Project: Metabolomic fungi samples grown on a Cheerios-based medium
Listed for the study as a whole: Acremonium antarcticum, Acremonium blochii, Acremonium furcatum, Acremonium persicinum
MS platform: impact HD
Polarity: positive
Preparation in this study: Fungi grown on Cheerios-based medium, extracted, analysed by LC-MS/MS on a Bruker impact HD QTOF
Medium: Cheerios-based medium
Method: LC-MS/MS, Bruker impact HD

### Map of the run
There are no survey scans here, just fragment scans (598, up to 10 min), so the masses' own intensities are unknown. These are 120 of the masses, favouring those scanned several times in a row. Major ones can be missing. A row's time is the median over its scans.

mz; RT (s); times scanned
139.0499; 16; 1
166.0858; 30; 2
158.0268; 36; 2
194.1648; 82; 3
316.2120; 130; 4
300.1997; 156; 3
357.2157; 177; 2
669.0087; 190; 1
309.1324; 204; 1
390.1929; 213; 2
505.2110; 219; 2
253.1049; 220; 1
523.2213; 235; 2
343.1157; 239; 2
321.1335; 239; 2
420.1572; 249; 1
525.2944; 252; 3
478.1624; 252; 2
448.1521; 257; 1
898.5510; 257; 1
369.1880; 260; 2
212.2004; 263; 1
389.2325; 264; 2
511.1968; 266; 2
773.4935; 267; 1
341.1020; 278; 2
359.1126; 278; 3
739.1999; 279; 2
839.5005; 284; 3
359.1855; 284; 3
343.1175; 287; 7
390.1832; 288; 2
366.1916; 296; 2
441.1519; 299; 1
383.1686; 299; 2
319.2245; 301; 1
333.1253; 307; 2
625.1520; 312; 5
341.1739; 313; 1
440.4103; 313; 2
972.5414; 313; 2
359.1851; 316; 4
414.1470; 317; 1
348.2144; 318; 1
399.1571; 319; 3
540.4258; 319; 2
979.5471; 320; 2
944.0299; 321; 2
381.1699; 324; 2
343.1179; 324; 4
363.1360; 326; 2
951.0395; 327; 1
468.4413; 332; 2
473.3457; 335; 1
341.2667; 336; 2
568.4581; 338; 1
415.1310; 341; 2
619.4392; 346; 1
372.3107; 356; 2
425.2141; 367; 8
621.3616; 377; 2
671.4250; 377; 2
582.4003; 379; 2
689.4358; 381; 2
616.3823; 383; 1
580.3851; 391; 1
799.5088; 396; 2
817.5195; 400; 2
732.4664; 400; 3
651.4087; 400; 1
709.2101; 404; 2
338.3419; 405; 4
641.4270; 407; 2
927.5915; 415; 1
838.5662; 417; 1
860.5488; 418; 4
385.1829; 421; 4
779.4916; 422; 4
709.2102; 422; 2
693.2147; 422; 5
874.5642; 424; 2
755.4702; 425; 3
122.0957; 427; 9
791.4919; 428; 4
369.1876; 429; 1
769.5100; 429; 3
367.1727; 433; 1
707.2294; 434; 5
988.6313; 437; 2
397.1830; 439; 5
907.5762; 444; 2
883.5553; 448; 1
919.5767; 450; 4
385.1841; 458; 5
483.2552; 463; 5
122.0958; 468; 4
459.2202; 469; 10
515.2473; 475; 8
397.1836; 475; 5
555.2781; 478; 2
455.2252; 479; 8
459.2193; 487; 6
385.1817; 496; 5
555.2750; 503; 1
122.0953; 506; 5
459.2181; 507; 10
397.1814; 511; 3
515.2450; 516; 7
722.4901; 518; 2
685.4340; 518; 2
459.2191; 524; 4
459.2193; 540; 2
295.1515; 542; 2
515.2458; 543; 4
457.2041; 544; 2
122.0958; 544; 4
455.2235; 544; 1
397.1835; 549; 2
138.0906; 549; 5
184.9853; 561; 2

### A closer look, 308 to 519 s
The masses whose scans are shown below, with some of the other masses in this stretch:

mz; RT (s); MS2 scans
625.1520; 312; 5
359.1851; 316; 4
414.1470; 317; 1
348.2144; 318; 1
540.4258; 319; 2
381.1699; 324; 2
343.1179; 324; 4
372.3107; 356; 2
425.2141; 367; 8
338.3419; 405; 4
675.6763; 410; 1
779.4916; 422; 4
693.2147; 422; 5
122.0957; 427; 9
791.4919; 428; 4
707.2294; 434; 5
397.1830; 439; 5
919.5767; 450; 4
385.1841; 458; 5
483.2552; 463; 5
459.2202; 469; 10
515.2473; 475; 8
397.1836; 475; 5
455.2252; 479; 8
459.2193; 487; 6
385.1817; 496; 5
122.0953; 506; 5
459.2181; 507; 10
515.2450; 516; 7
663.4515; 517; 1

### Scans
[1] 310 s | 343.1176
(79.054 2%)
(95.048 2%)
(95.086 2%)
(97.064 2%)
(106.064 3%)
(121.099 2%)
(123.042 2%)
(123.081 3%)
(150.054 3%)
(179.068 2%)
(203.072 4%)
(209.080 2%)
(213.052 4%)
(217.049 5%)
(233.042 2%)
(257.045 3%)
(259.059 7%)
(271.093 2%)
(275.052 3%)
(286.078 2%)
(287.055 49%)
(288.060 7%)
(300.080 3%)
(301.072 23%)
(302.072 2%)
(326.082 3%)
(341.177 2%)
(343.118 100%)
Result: Likely formula C19H18O6 ([M+H]+, ion C19H19O6+). This scan alone may not settle the call.
Chance of each structure for C19H18O6 [M+H]+: 1,4,6-Trihydroxy-5-methoxy-7-prenylxanthone, COc1c(O)c(CC=C(C)C)cc2c(=O)c3c(O)ccc(O)c3oc12 (16%); COc1cc(O)c2c(=O)c3c(CC=C(C)C)cc(O)c(O)c3oc2c1 (4%); Afzeliixanthone A, COc1c(CC=C(C)C)cc(O)c2oc3cc(O)cc(O)c3c(=O)c12 (3%); Umbilicaxanthone A, COc1cc(CC=C(C)C)c(O)c2c(=O)c3cc(O)cc(O)c3oc12 (3%); none of these (74%)
Assigned peaks: 79.054 C6H7+; 95.048 C6H7O+; 95.086 C7H11+; 97.064 C6H9O+; 123.081 C8H11O+; 209.080 C11H13O4+; 217.049 C12H9O4+; 259.059 C14H11O5+ (loss of C5H8O); 287.055 C15H11O6+ (loss of C4H8); 343.118 C19H19O6+ (precursor)

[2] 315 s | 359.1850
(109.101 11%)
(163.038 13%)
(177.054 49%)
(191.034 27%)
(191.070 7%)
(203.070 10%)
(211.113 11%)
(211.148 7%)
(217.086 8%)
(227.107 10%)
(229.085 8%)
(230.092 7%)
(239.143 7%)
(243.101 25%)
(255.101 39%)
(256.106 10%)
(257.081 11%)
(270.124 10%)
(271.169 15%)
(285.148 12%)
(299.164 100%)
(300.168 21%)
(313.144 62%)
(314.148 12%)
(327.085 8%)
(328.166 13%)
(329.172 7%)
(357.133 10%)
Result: Likely formula C21H26O5 ([M+H]+, ion C21H27O5+).
Assigned peaks: 109.101 C8H13+; 163.038 C9H7O3+; 177.054 C10H9O3+; 191.034 C10H7O4+; 191.070 C11H11O3+; 203.070 C12H11O3+; 211.148 C16H19+; 217.086 C13H13O3+; 227.107 C15H15O2+; 229.085 C14H13O3+; 239.143 C17H19O+; 243.101 C15H15O3+; 255.101 C16H15O3+; 257.081 C15H13O4+; 271.169 C18H23O2+ (loss of C3H4O3); 285.148 C18H21O3+ (loss of C3H6O2); 299.164 C19H23O3+ (loss of C2H4O2); 313.144 C19H21O4+ (loss of C2H6O); 328.166 C20H24O4+•

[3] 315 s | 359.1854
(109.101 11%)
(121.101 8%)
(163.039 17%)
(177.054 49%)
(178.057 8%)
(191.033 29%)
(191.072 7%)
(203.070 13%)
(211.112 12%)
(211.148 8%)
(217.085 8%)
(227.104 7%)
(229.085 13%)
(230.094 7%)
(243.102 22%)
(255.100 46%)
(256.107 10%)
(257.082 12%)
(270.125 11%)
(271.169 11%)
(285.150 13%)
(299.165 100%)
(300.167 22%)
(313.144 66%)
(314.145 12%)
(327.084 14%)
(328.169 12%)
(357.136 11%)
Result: Likely formula C21H26O5 ([M+H]+, ion C21H27O5+).
Assigned peaks: 109.101 C8H13+; 121.101 C9H13+; 163.039 C9H7O3+; 177.054 C10H9O3+; 191.033 C10H7O4+; 203.070 C12H11O3+; 211.112 C15H15O+; 211.148 C16H19+; 217.085 C13H13O3+; 229.085 C14H13O3+; 243.102 C15H15O3+; 255.100 C16H15O3+; 270.125 C17H18O3+•; 271.169 C18H23O2+ (loss of C3H4O3); 299.165 C19H23O3+ (loss of C2H4O2); 313.144 C19H21O4+ (loss of C2H6O)

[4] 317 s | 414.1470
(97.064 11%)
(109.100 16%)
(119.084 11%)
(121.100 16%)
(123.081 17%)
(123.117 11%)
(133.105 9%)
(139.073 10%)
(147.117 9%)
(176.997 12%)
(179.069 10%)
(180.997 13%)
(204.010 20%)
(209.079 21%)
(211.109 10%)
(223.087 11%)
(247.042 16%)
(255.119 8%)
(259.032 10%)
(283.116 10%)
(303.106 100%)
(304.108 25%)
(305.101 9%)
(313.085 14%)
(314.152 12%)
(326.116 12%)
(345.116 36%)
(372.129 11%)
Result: Fragments with one fitting formula: 123.117 C9H15+, 121.100 C9H13+, 97.064 C6H9O+. No formula scored well. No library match.

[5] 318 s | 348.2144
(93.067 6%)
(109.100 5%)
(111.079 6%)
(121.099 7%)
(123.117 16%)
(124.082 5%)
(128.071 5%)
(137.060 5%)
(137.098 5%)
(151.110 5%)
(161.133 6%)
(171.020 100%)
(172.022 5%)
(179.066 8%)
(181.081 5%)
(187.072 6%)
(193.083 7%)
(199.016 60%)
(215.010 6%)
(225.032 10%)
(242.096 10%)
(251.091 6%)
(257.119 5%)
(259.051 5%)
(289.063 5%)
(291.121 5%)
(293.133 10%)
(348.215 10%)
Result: Composition C18H31NNaO4+; not identified further. Another ion of the same compound would help confirm this.

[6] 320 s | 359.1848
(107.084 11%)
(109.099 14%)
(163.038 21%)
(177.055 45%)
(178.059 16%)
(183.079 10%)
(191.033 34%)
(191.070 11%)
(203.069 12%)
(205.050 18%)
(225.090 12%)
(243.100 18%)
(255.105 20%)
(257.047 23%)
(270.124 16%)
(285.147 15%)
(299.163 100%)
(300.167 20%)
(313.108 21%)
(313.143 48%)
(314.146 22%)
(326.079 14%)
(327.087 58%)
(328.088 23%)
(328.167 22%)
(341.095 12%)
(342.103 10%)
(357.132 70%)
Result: Composition C21H27O5+; not identified further.

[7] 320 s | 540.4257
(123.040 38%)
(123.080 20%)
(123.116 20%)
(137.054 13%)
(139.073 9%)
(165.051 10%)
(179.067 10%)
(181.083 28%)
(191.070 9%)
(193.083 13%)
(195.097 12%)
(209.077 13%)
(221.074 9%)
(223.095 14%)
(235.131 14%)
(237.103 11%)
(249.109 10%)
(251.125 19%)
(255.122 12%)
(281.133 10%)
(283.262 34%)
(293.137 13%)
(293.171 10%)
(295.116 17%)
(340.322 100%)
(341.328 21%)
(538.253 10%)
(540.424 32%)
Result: Tentative composition C31H58NO6+.

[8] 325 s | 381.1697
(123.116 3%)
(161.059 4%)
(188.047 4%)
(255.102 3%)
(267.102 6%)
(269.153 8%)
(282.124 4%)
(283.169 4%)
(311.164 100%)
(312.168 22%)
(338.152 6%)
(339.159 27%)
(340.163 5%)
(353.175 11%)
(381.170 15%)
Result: Composition C23H25O5+; not identified further.
Assigned peaks: 267.102 C17H15O3+; 269.153 C18H21O2+; 311.164 C20H23O3+ (loss of C3H2O2); 339.159 C21H23O4+ (loss of C2H2O); 353.175 C22H25O4+ (loss of CO); 381.170 C23H25O5+ (precursor)

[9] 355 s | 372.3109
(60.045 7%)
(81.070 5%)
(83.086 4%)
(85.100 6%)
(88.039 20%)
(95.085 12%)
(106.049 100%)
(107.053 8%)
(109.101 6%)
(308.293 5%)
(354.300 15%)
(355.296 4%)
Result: Neutral formula C21H41NO4 ([M+H]+); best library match Ser-C18:0, SMILES CCCCCCCCCCCCCCCCCC(=O)NC(CO)C(=O)O. Chain isomers are possible.
Assigned peaks: 81.070 C6H9+; 85.100 C6H13+; 88.039 C3H6NO2+; 95.085 C7H11+; 106.049 C3H8NO3+; 109.101 C8H13+; 308.293 C20H38NO+ (loss of CH2O2 + H2O); 354.300 C21H40NO3+ (loss of H2O)

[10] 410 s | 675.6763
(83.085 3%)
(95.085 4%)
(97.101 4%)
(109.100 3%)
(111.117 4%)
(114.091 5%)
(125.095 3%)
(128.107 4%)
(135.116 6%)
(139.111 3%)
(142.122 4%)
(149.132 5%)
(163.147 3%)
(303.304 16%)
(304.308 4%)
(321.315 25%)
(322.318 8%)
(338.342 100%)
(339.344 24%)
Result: Composition C44H87N2O2+; not identified further. Class: Fatty Acyls.
Assigned peaks: 95.085 C7H11+; 97.101 C7H13+; 111.117 C8H15+; 114.091 C6H12NO+; 128.107 C7H14NO+; 135.116 C10H15+; 149.132 C11H17+; 303.304 C22H39+; 321.315 C22H41O+; 338.342 C22H44NO+

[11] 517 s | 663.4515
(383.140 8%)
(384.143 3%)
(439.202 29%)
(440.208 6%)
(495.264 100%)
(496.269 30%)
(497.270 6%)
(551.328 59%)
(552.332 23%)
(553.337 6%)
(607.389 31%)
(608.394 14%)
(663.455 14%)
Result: C42H63O4P, seen as [M+H]+. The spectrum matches Tris(2,4-di-tert-butylphenyl)phosphate, CC(C)(C)c1ccc(OP(=O)(Oc2ccc(C(C)(C)C)cc2C(C)(C)C)Oc2ccc(C(C)(C)C)cc2C(C)(C)C)c(C(C)(C)C)c1 (MSI level 2). Compound class: Organic phosphoric acids and derivatives.
Assigned peaks: 383.140 C22H24O4P+; 439.202 C26H32O4P+; 495.264 C30H40O4P+; 551.328 C34H48O4P+; 607.389 C38H56O4P+ (loss of C4H8); 663.455 C42H64O4P+ (precursor)

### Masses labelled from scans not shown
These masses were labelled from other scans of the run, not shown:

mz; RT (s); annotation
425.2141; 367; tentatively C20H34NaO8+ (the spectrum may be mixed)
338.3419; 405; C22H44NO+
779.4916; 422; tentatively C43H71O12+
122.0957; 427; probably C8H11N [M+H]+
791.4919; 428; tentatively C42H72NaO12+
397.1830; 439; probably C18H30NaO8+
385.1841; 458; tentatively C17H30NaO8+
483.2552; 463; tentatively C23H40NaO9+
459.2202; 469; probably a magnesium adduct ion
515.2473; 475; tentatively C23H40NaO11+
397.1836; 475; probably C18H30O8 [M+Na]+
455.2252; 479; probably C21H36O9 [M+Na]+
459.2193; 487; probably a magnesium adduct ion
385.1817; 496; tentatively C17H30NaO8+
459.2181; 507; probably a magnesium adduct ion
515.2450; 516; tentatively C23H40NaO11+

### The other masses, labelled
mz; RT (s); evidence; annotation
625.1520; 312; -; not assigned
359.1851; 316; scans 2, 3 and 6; probably C21H26O5 [M+H]+
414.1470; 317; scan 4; not assigned
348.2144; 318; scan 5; probably C18H31NNaO4+
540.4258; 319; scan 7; tentatively C31H58NO6+
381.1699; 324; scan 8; C23H25O5+
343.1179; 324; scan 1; probably C19H18O6 [M+H]+
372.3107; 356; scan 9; putatively Ser-C18:0 or an isomer, C21H41NO4 [M+H]+
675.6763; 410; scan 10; C44H87N2O2+
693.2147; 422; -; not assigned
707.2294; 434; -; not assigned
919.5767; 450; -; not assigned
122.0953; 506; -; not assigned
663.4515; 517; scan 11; putatively Tris(2,4-di-tert-butylphenyl)phosphate, C42H63O4P [M+H]+, usually a lab contaminant